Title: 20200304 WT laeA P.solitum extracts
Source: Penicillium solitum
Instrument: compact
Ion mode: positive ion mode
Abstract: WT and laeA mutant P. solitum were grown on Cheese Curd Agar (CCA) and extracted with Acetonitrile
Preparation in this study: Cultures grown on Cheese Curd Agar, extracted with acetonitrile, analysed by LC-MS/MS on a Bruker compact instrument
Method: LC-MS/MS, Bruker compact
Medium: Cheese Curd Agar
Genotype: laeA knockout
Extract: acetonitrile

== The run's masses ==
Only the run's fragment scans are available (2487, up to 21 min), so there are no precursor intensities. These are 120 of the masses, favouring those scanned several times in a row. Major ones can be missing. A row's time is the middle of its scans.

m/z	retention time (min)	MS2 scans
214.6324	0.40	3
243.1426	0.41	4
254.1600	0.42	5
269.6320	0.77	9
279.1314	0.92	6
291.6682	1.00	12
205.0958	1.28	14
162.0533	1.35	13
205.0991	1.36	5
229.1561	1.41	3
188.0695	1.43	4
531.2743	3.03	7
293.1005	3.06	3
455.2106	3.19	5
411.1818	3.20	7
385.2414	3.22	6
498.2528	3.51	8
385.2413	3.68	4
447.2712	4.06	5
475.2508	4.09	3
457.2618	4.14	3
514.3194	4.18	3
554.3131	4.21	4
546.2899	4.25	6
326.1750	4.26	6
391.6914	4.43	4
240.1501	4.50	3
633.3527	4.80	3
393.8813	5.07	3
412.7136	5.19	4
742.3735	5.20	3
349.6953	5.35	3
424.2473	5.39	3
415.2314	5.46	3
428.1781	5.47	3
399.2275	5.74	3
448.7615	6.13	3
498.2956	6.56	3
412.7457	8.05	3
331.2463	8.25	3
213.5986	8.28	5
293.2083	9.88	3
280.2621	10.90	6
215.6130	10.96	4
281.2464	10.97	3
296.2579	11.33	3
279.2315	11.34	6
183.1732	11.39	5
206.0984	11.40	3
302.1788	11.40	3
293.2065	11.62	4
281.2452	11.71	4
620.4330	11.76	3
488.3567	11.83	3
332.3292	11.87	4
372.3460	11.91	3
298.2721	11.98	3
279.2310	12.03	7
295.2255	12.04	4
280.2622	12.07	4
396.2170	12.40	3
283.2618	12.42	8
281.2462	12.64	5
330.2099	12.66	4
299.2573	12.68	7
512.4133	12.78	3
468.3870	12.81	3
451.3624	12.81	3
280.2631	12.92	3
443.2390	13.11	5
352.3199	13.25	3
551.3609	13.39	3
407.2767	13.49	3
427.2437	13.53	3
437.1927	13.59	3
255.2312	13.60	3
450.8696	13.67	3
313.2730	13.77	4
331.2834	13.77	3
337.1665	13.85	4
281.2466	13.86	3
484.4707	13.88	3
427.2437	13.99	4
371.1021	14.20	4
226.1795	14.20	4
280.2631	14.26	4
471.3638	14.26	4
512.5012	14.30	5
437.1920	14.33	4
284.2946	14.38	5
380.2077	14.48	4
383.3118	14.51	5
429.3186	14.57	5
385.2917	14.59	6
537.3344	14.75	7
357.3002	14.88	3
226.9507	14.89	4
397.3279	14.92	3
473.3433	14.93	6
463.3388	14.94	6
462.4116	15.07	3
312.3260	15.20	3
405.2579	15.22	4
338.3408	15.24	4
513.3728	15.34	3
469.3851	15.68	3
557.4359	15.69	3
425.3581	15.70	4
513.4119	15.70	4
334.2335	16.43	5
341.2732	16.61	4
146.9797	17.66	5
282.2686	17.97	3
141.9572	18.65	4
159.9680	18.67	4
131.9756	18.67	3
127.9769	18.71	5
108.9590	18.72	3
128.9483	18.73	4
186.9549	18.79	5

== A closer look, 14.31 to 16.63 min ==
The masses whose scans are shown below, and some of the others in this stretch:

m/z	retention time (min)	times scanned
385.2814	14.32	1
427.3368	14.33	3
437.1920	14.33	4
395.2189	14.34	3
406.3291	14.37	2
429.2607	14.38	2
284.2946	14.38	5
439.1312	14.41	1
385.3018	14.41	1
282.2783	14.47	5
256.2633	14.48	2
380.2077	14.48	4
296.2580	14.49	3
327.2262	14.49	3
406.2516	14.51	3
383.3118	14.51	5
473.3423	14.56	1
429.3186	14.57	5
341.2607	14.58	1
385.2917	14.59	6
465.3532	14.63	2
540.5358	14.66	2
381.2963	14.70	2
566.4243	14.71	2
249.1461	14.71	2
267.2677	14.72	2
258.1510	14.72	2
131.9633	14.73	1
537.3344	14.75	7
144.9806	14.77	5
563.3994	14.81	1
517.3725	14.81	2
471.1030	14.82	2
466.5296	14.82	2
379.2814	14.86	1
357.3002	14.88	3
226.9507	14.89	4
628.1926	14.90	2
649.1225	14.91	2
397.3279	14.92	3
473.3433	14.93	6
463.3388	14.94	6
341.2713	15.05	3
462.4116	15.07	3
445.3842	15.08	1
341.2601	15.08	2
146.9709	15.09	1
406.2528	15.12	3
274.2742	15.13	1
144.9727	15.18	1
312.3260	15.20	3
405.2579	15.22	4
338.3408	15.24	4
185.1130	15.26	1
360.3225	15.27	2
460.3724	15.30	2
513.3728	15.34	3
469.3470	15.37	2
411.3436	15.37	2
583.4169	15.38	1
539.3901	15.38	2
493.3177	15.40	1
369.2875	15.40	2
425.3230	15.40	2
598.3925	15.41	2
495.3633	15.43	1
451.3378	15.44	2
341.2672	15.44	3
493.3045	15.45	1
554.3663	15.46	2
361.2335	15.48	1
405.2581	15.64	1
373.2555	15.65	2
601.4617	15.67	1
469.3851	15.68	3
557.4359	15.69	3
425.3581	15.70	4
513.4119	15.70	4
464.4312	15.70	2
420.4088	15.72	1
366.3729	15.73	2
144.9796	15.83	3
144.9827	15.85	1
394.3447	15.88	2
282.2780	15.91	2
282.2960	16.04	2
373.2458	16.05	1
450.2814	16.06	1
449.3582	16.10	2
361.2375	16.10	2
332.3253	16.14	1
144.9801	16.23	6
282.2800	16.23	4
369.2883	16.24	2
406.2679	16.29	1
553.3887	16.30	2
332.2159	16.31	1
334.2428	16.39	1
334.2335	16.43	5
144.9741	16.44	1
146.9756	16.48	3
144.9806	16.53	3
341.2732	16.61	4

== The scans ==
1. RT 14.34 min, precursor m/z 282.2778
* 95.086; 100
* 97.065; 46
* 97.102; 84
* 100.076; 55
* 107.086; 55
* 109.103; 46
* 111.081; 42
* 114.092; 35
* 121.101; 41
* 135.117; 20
Best ion formula, uncertain: C18H36NO+. This scan alone may not settle the call. (p = 0.85).
Peak formulas, by exact mass: m/z 135.117 C10H15+; m/z 121.101 C9H13+; m/z 114.092 C6H12NO+; m/z 111.081 C7H11O+; m/z 109.103 C8H13+; m/z 107.086 C8H11+; m/z 100.076 C5H10NO+; m/z 97.102 C7H13+; m/z 97.065 C6H9O+; m/z 95.086 C7H11+

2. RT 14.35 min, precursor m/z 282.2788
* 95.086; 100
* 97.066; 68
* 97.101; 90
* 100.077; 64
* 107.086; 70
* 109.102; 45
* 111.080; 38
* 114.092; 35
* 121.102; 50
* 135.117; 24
Ion formula C18H36NO+; adduct and structure open. (p = 1.00).
Peak formulas, by exact mass: m/z 135.117 C10H15+; m/z 121.102 C9H13+; m/z 114.092 C6H12NO+; m/z 111.080 C7H11O+; m/z 109.102 C8H13+; m/z 107.086 C8H11+; m/z 100.077 C5H10NO+; m/z 97.101 C7H13+; m/z 97.066 C6H9O+; m/z 95.086 C7H11+

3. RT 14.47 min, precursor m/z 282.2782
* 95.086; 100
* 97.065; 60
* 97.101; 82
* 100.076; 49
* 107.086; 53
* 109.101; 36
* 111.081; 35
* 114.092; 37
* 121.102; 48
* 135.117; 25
Ion formula C18H36NO+; adduct and structure open. (p = 1.00).
Peak formulas, by exact mass: m/z 135.117 C10H15+; m/z 121.102 C9H13+; m/z 114.092 C6H12NO+; m/z 111.081 C7H11O+; m/z 109.101 C8H13+; m/z 107.086 C8H11+; m/z 100.076 C5H10NO+; m/z 97.101 C7H13+; m/z 97.065 C6H9O+; m/z 95.086 C7H11+

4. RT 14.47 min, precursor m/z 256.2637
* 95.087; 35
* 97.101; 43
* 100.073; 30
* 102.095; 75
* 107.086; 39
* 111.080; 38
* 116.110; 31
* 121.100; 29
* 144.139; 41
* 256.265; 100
Best ion formula, uncertain: C16H34NO+.

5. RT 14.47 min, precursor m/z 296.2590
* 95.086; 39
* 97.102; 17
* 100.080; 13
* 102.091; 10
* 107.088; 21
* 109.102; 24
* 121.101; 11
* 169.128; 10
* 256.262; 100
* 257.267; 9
Ion formula C18H34NO2+; adduct and structure open. (p = 0.91).
Peak formulas, by exact mass: m/z 121.101 C9H13+; m/z 109.102 C8H13+; m/z 102.091 C5H12NO+; m/z 97.102 C7H13+; m/z 95.086 C7H11+

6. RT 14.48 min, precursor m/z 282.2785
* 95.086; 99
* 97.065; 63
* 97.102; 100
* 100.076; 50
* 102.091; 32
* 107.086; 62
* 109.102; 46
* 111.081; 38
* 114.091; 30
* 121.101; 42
Likely formula C18H35NO ([M+H]+, ion C18H36NO+). (p = 0.73).
Peak formulas, by exact mass: m/z 121.101 C9H13+; m/z 114.091 C6H12NO+; m/z 111.081 C7H11O+; m/z 109.102 C8H13+; m/z 107.086 C8H11+; m/z 102.091 C5H12NO+; m/z 100.076 C5H10NO+; m/z 97.102 C7H13+; m/z 97.065 C6H9O+; m/z 95.086 C7H11+

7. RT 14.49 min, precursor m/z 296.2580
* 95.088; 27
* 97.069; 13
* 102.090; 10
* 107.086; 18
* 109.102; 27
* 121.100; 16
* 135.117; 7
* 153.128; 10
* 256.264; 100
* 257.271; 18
Best ion formula, uncertain: C18H34NO2+. (p = 0.87).
Peak formulas, by exact mass: m/z 153.128 C10H17O+; m/z 135.117 C10H15+; m/z 121.100 C9H13+; m/z 109.102 C8H13+; m/z 107.086 C8H11+; m/z 102.090 C5H12NO+

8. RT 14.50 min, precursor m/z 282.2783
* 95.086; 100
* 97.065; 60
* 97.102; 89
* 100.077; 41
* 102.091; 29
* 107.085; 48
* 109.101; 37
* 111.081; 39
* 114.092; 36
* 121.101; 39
Likely formula C18H35NO ([M+H]+, ion C18H36NO+). (p = 0.73).
Peak formulas, by exact mass: m/z 121.101 C9H13+; m/z 114.092 C6H12NO+; m/z 111.081 C7H11O+; m/z 109.101 C8H13+; m/z 107.085 C8H11+; m/z 102.091 C5H12NO+; m/z 100.077 C5H10NO+; m/z 97.102 C7H13+; m/z 97.065 C6H9O+; m/z 95.086 C7H11+

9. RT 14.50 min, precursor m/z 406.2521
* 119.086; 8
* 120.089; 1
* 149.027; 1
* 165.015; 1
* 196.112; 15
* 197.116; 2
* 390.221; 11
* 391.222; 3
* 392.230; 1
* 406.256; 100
Tentatively diAMS, CC(C)(c1ccccc1)c1ccc(Nc2ccc(C(C)(C)c3ccccc3)cc2)cc1 (C30H31N, [M+H]+). (p = 0.54).
Possible structures for C30H31N [M+H]+ (probability): 0.54 diAMS, CC(C)(c1ccccc1)c1ccc(Nc2ccc(C(C)(C)c3ccccc3)cc2)cc1; 0.05 CC(C)c1ccc(-c2ccc(Nc3ccc(-c4ccc(C(C)C)cc4)cc3)cc2)cc1; 0.41 other
Peak formulas, by exact mass: m/z 406.256 C30H32N+ (precursor); m/z 390.221 C29H28N+ (loss of CH4); m/z 196.112 C14H14N+; m/z 119.086 C9H11+

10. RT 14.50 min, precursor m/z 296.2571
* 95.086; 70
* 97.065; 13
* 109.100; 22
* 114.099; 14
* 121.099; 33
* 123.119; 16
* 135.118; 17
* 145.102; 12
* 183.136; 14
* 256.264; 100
Best ion formula, uncertain: C18H34NO2+. (p = 0.87).
Peak formulas, by exact mass: m/z 145.102 C11H13+; m/z 135.118 C10H15+; m/z 123.119 C9H15+; m/z 109.100 C8H13+; m/z 97.065 C6H9O+; m/z 95.086 C7H11+

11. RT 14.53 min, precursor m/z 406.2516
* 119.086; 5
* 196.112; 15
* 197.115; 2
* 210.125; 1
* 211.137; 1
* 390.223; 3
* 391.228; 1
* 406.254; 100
Likely diAMS, CC(C)(c1ccccc1)c1ccc(Nc2ccc(C(C)(C)c3ccccc3)cc2)cc1 (C30H31N, [M+H]+). (p = 0.84).
Possible structures for C30H31N [M+H]+ (probability): 0.84 diAMS, CC(C)(c1ccccc1)c1ccc(Nc2ccc(C(C)(C)c3ccccc3)cc2)cc1; 0.16 other
Peak formulas, by exact mass: m/z 406.254 C30H32N+ (precursor); m/z 390.223 C29H28N+ (loss of CH4); m/z 196.112 C14H14N+; m/z 119.086 C9H11+ from *C(C)(C)c1ccccc1

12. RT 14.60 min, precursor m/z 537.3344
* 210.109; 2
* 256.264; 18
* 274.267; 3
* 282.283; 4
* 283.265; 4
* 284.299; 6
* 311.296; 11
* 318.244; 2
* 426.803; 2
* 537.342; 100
Best ion formula, uncertain: C28H50NaO8+. This spectrum alone may not be enough to confirm it.

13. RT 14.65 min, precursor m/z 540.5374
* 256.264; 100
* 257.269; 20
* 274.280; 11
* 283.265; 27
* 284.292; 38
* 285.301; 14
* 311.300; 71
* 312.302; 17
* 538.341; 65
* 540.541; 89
Ion formula C34H70NO3+; adduct and structure open. This scan alone may not settle the call.

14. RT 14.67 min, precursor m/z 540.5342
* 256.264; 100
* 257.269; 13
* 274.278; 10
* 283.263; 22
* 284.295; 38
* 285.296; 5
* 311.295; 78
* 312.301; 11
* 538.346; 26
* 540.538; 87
Ion formula C34H70NO3+; adduct and structure open. (p = 0.99).
Peak formulas, by exact mass: m/z 540.538 C34H70NO3+ (precursor); m/z 311.295 C20H39O2+; m/z 284.295 C18H38NO+; m/z 283.263 C18H35O2+; m/z 256.264 C16H34NO+

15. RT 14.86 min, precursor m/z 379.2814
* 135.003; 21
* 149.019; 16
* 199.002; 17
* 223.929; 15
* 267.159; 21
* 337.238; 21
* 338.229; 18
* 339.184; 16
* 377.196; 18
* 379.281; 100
Ion formula C21H40NaO4+; adduct and structure open. Another ion of the same compound would help confirm this. Some main peaks are unassigned, so the spectrum may be mixed.

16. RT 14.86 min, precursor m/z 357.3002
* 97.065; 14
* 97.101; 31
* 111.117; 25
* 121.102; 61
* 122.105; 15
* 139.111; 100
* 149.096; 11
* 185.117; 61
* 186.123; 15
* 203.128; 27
Likely formula C21H40O4 ([M+H]+, ion C21H41O4+). (p = 0.93). Likely class: Fatty Acyls.
Peak formulas, by exact mass: m/z 203.128 C10H19O4+; m/z 185.117 C10H17O3+; m/z 149.096 C10H13O+; m/z 139.111 C9H15O+; m/z 121.102 C9H13+; m/z 111.117 C8H15+; m/z 97.101 C7H13+; m/z 97.065 C6H9O+

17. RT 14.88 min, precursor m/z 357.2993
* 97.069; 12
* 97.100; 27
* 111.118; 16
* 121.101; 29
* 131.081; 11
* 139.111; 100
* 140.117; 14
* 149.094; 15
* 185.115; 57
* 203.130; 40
Likely formula C21H40O4 ([M+H]+, ion C21H41O4+). (p = 0.92).
Peak formulas, by exact mass: m/z 203.130 C10H19O4+; m/z 185.115 C10H17O3+; m/z 139.111 C9H15O+; m/z 121.101 C9H13+; m/z 111.118 C8H15+; m/z 97.100 C7H13+

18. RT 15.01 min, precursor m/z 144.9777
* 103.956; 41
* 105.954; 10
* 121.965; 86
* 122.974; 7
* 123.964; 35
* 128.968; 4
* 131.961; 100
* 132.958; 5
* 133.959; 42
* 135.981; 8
Likely inorganic or metal-containing ion. (p = 0.80)

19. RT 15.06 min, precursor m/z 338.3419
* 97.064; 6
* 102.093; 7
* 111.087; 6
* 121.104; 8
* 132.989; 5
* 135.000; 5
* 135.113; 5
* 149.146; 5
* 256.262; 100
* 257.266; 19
Likely formula C22H43NO ([M+H]+, ion C22H44NO+). (p = 0.82).
Peak formulas, by exact mass: m/z 256.262 C16H34NO+ (loss of C6H10); m/z 102.093 C5H12NO+; m/z 97.064 C6H9O+

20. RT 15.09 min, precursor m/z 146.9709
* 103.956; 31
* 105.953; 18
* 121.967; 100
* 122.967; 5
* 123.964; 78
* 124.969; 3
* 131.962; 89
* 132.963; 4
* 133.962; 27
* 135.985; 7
Likely inorganic or metal-containing ion. (p = 0.80)

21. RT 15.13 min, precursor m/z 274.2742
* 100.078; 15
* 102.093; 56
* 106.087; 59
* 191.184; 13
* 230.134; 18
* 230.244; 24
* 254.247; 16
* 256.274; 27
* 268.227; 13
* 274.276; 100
Best ion formula, uncertain: C16H36NO2+.

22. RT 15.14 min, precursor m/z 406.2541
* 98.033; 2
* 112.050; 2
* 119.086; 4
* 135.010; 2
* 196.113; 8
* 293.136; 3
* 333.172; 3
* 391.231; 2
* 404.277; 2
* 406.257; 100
[M+H]+ of C30H31N; a weak lead is diAMS, CC(C)(c1ccccc1)c1ccc(Nc2ccc(C(C)(C)c3ccccc3)cc2)cc1 or something close to it.

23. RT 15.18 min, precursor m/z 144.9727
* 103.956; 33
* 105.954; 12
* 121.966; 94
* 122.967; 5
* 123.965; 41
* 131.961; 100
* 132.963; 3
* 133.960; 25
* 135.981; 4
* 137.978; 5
Likely inorganic or metal-containing ion. (p = 0.80)

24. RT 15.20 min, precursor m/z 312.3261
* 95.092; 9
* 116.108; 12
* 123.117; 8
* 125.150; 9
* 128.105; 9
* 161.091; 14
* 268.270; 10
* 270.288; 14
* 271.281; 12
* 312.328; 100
Best ion formula, uncertain: C20H42NO+. This spectrum alone may not be enough to confirm it.

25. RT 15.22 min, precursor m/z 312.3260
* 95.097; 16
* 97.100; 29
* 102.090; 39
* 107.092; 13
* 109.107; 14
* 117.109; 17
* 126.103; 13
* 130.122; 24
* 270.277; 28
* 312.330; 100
Best ion formula, uncertain: C20H42NO+.

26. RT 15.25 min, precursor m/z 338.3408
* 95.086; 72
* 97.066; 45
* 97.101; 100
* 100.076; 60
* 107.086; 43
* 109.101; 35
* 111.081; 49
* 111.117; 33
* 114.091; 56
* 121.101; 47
Tentatively the lipid FA 22:1 amide (C22H43NO, [M+H]+). (p = 0.51).
Peak formulas, by exact mass: m/z 121.101 C9H13+; m/z 114.091 C6H12NO+; m/z 111.117 C8H15+; m/z 111.081 C7H11O+; m/z 109.101 C8H13+; m/z 107.086 C8H11+; m/z 100.076 C5H10NO+; m/z 97.101 C7H13+; m/z 97.066 C6H9O+; m/z 95.086 C7H11+

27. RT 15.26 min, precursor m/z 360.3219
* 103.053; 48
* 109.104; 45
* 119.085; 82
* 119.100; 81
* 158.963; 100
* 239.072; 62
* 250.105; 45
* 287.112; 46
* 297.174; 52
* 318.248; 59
Elutes with scan 26, and the two masses fit one molecule, C22H43NO, as [M+H]+ there and [M+Na]+ here. The ion is then C22H43NNaO+.

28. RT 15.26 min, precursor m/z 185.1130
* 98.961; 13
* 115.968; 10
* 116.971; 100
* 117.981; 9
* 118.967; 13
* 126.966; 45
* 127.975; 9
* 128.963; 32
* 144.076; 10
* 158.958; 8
Likely inorganic or metal-containing ion. (p = 0.80)

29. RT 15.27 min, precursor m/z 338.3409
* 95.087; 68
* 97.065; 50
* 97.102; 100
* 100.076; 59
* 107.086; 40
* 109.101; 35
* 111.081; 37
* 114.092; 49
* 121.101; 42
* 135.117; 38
Tentatively the lipid FA 22:1 amide (C22H43NO, [M+H]+). (p = 0.55).
Peak formulas, by exact mass: m/z 135.117 C10H15+; m/z 121.101 C9H13+; m/z 114.092 C6H12NO+; m/z 111.081 C7H11O+; m/z 109.101 C8H13+; m/z 107.086 C8H11+; m/z 100.076 C5H10NO+; m/z 97.102 C7H13+; m/z 97.065 C6H9O+; m/z 95.087 C7H11+

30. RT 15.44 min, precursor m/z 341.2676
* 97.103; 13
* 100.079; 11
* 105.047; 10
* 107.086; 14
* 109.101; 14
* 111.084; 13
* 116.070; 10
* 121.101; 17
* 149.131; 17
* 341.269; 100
Best ion formula, uncertain: C20H37O4+.

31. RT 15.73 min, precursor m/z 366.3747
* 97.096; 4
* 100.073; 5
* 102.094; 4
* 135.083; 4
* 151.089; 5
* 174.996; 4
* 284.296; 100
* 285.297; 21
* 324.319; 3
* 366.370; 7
Best ion formula, uncertain: C24H48NO+. (p = 0.83).
Peak formulas, by exact mass: m/z 366.370 C24H48NO+ (precursor); m/z 284.296 C18H38NO+ (loss of C6H10)

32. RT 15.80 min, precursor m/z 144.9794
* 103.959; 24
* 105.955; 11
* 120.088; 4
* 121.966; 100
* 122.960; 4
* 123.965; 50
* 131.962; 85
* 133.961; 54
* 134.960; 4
Likely inorganic or metal-containing ion. (p = 0.80)

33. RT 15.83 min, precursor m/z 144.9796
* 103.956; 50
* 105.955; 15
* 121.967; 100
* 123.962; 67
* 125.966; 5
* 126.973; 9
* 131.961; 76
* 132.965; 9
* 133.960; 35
Likely inorganic or metal-containing ion. (p = 0.80)

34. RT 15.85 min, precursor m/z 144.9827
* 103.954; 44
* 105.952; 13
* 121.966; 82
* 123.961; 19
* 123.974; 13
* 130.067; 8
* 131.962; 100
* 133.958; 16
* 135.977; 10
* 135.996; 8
Likely inorganic or metal-containing ion. (p = 0.80)

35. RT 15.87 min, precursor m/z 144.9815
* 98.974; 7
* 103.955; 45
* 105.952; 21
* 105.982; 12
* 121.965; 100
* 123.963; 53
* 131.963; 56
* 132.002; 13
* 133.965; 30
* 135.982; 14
Likely inorganic or metal-containing ion. (p = 0.80)

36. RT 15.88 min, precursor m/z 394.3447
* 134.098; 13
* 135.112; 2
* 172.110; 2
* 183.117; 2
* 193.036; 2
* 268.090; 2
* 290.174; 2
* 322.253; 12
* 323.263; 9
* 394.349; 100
Likely DODPA, CC(C)(C)CC(C)(C)c1ccc(Nc2ccc(C(C)(C)CC(C)(C)C)cc2)cc1 (C28H43N, [M+H]+). (p = 0.79). Likely class: Benzene and substituted derivatives.
Possible structures for C28H43N [M+H]+ (probability): 0.79 DODPA, CC(C)(C)CC(C)(C)c1ccc(Nc2ccc(C(C)(C)CC(C)(C)C)cc2)cc1; 0.21 other
Peak formulas, by exact mass: m/z 394.349 C28H44N+ (precursor); m/z 322.253 C23H32N+ from *C(C)(C)c1ccc(Nc2ccc(C(C)(C)CC(C)(C)C)cc2)cc1; m/z 183.117 C14H15+; m/z 134.098 C9H12N+

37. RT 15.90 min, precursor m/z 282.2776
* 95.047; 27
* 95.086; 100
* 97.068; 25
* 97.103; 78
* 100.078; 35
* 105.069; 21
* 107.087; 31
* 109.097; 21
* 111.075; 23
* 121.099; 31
Best ion formula, uncertain: C18H36NO+. Some main peaks are unassigned, so the spectrum may be mixed.

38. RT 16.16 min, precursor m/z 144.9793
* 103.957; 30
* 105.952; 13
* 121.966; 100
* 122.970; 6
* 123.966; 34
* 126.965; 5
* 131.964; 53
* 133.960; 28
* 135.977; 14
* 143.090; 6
Likely inorganic or metal-containing ion. (p = 0.80)

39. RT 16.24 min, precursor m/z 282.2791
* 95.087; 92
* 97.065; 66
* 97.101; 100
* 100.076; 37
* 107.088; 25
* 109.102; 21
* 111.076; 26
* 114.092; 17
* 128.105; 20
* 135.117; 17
Ion formula C18H36NO+; adduct and structure open. (p = 1.00).
Peak formulas, by exact mass: m/z 135.117 C10H15+; m/z 128.105 C7H14NO+; m/z 114.092 C6H12NO+; m/z 109.102 C8H13+; m/z 100.076 C5H10NO+; m/z 97.101 C7H13+; m/z 97.065 C6H9O+; m/z 95.087 C7H11+

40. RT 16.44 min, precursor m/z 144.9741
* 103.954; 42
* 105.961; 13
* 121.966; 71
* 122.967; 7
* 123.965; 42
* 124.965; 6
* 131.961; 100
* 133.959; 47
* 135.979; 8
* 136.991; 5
Likely inorganic or metal-containing ion. (p = 0.80)

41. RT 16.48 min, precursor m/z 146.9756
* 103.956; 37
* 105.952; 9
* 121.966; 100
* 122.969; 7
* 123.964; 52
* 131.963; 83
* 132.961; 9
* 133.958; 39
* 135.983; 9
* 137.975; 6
Likely inorganic or metal-containing ion. (p = 0.80)

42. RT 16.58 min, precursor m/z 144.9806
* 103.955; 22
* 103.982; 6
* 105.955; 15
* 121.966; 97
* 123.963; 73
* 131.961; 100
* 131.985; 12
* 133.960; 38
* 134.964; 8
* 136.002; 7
Likely inorganic or metal-containing ion. This scan alone may not settle the call. (p = 0.72)

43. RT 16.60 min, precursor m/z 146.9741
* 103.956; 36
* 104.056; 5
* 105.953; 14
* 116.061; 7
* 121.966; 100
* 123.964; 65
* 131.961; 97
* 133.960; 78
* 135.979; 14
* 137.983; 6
Likely inorganic or metal-containing ion. (p = 0.80)

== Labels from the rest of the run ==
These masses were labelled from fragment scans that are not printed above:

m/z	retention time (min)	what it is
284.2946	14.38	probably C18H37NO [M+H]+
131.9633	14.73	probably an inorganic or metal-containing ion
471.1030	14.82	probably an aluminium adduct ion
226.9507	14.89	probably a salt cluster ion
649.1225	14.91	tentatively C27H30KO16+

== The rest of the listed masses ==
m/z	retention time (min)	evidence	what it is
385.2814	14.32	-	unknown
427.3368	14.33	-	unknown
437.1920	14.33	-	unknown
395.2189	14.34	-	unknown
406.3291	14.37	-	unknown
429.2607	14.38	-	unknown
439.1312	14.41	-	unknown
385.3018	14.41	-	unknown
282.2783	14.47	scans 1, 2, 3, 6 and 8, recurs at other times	probably C18H35NO [M+H]+ (perhaps background, or a peak's tail)
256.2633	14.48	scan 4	tentatively C16H34NO+
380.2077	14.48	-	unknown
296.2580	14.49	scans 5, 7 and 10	C18H34NO2+
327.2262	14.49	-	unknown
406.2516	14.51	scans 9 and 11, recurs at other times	likely diAMS, C30H31N [M+H]+, usually a lab contaminant (perhaps background, or a peak's tail)
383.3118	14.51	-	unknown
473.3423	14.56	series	probably a PEG-type polymer or detergent, one of a series with steps of C2H4O
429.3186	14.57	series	probably a PEG-type polymer or detergent, one of a series with steps of C2H4O
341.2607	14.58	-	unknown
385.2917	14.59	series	probably a PEG-type polymer or detergent, one of a series with steps of C2H4O
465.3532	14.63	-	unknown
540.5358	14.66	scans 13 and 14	probably C34H70NO3+
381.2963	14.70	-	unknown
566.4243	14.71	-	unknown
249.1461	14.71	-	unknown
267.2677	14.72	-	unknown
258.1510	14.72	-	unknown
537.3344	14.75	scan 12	tentatively C28H50NaO8+
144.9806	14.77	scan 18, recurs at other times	probably an inorganic or metal-containing ion (perhaps background, or a peak's tail)
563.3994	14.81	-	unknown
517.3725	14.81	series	probably a PEG-type polymer or detergent, one of a series with steps of C2H4O
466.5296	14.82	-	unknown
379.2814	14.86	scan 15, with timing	probably [M+Na]+ of the molecule that gives 357.3002 (C21H40O4)
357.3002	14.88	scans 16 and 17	probably C21H40O4 [M+H]+
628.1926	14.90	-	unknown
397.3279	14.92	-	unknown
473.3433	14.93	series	probably a PEG-type polymer or detergent, one of a series with steps of C2H4O
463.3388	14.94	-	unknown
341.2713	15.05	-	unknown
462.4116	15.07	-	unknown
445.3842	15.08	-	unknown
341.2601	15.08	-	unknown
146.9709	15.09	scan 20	probably an inorganic or metal-containing ion
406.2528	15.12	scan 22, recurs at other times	tentatively diAMS or an isomer, C30H31N [M+H]+, usually a lab contaminant (perhaps background, or a peak's tail)
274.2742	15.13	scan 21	tentatively C16H36NO2+
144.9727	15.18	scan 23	probably an inorganic or metal-containing ion
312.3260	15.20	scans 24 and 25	tentatively C20H42NO+
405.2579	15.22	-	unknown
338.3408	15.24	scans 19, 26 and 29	tentatively FA 22:1 amide, C22H43NO [M+H]+, usually a lab contaminant
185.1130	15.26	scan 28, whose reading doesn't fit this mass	unknown
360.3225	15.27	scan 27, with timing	probably [M+Na]+ of the molecule that gives 338.3408 (tentatively FA 22:1 amide), usually a lab contaminant
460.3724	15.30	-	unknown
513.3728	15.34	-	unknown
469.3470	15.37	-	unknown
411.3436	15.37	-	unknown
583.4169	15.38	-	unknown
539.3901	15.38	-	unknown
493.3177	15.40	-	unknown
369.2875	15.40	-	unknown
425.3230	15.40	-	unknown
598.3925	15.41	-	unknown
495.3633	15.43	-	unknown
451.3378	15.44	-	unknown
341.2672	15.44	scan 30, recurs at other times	tentatively C20H37O4+ (perhaps background, or a peak's tail)
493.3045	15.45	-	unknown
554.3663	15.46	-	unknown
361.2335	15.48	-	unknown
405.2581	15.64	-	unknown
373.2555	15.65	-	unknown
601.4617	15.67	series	probably a PEG-type polymer or detergent, one of a series with steps of C2H4O
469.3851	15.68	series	probably a PEG-type polymer or detergent, one of a series with steps of C2H4O
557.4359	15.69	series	probably a PEG-type polymer or detergent, one of a series with steps of C2H4O
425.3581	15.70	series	probably a PEG-type polymer or detergent, one of a series with steps of C2H4O
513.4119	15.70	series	probably a PEG-type polymer or detergent, one of a series with steps of C2H4O
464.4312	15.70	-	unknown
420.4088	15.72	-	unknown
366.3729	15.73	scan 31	tentatively C24H48NO+
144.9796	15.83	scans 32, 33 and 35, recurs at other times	probably an inorganic or metal-containing ion (perhaps background, or a peak's tail)
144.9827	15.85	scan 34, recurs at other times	probably an inorganic or metal-containing ion (perhaps background, or a peak's tail)
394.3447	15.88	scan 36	likely DODPA, C28H43N [M+H]+, usually a lab contaminant
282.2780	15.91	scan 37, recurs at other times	tentatively C18H36NO+ (the spectrum may be mixed) (perhaps background, or a peak's tail)
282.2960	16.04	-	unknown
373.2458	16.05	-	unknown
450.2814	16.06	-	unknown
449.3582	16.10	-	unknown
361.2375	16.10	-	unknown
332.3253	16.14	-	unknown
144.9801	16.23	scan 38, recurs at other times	probably an inorganic or metal-containing ion (perhaps background, or a peak's tail)
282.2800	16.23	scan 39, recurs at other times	C18H36NO+ (perhaps background, or a peak's tail)
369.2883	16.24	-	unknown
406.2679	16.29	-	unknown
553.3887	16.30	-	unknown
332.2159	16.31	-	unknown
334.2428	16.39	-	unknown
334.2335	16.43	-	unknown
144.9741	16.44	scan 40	probably an inorganic or metal-containing ion
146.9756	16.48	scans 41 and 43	probably an inorganic or metal-containing ion
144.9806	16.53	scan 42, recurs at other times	probably an inorganic or metal-containing ion (perhaps background, or a peak's tail)
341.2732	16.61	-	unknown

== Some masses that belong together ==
- At 14.88 min, 2 masses probably come from one molecule, C21H40O4: 357.3002 [M+H]+ and 379.2814 [M+Na]+.
- At 15.24 min, 2 masses probably come from one molecule, tentatively FA 22:1 amide (C22H43NO), usually a lab contaminant: 338.3408 [M+H]+ and 360.3225 [M+Na]+.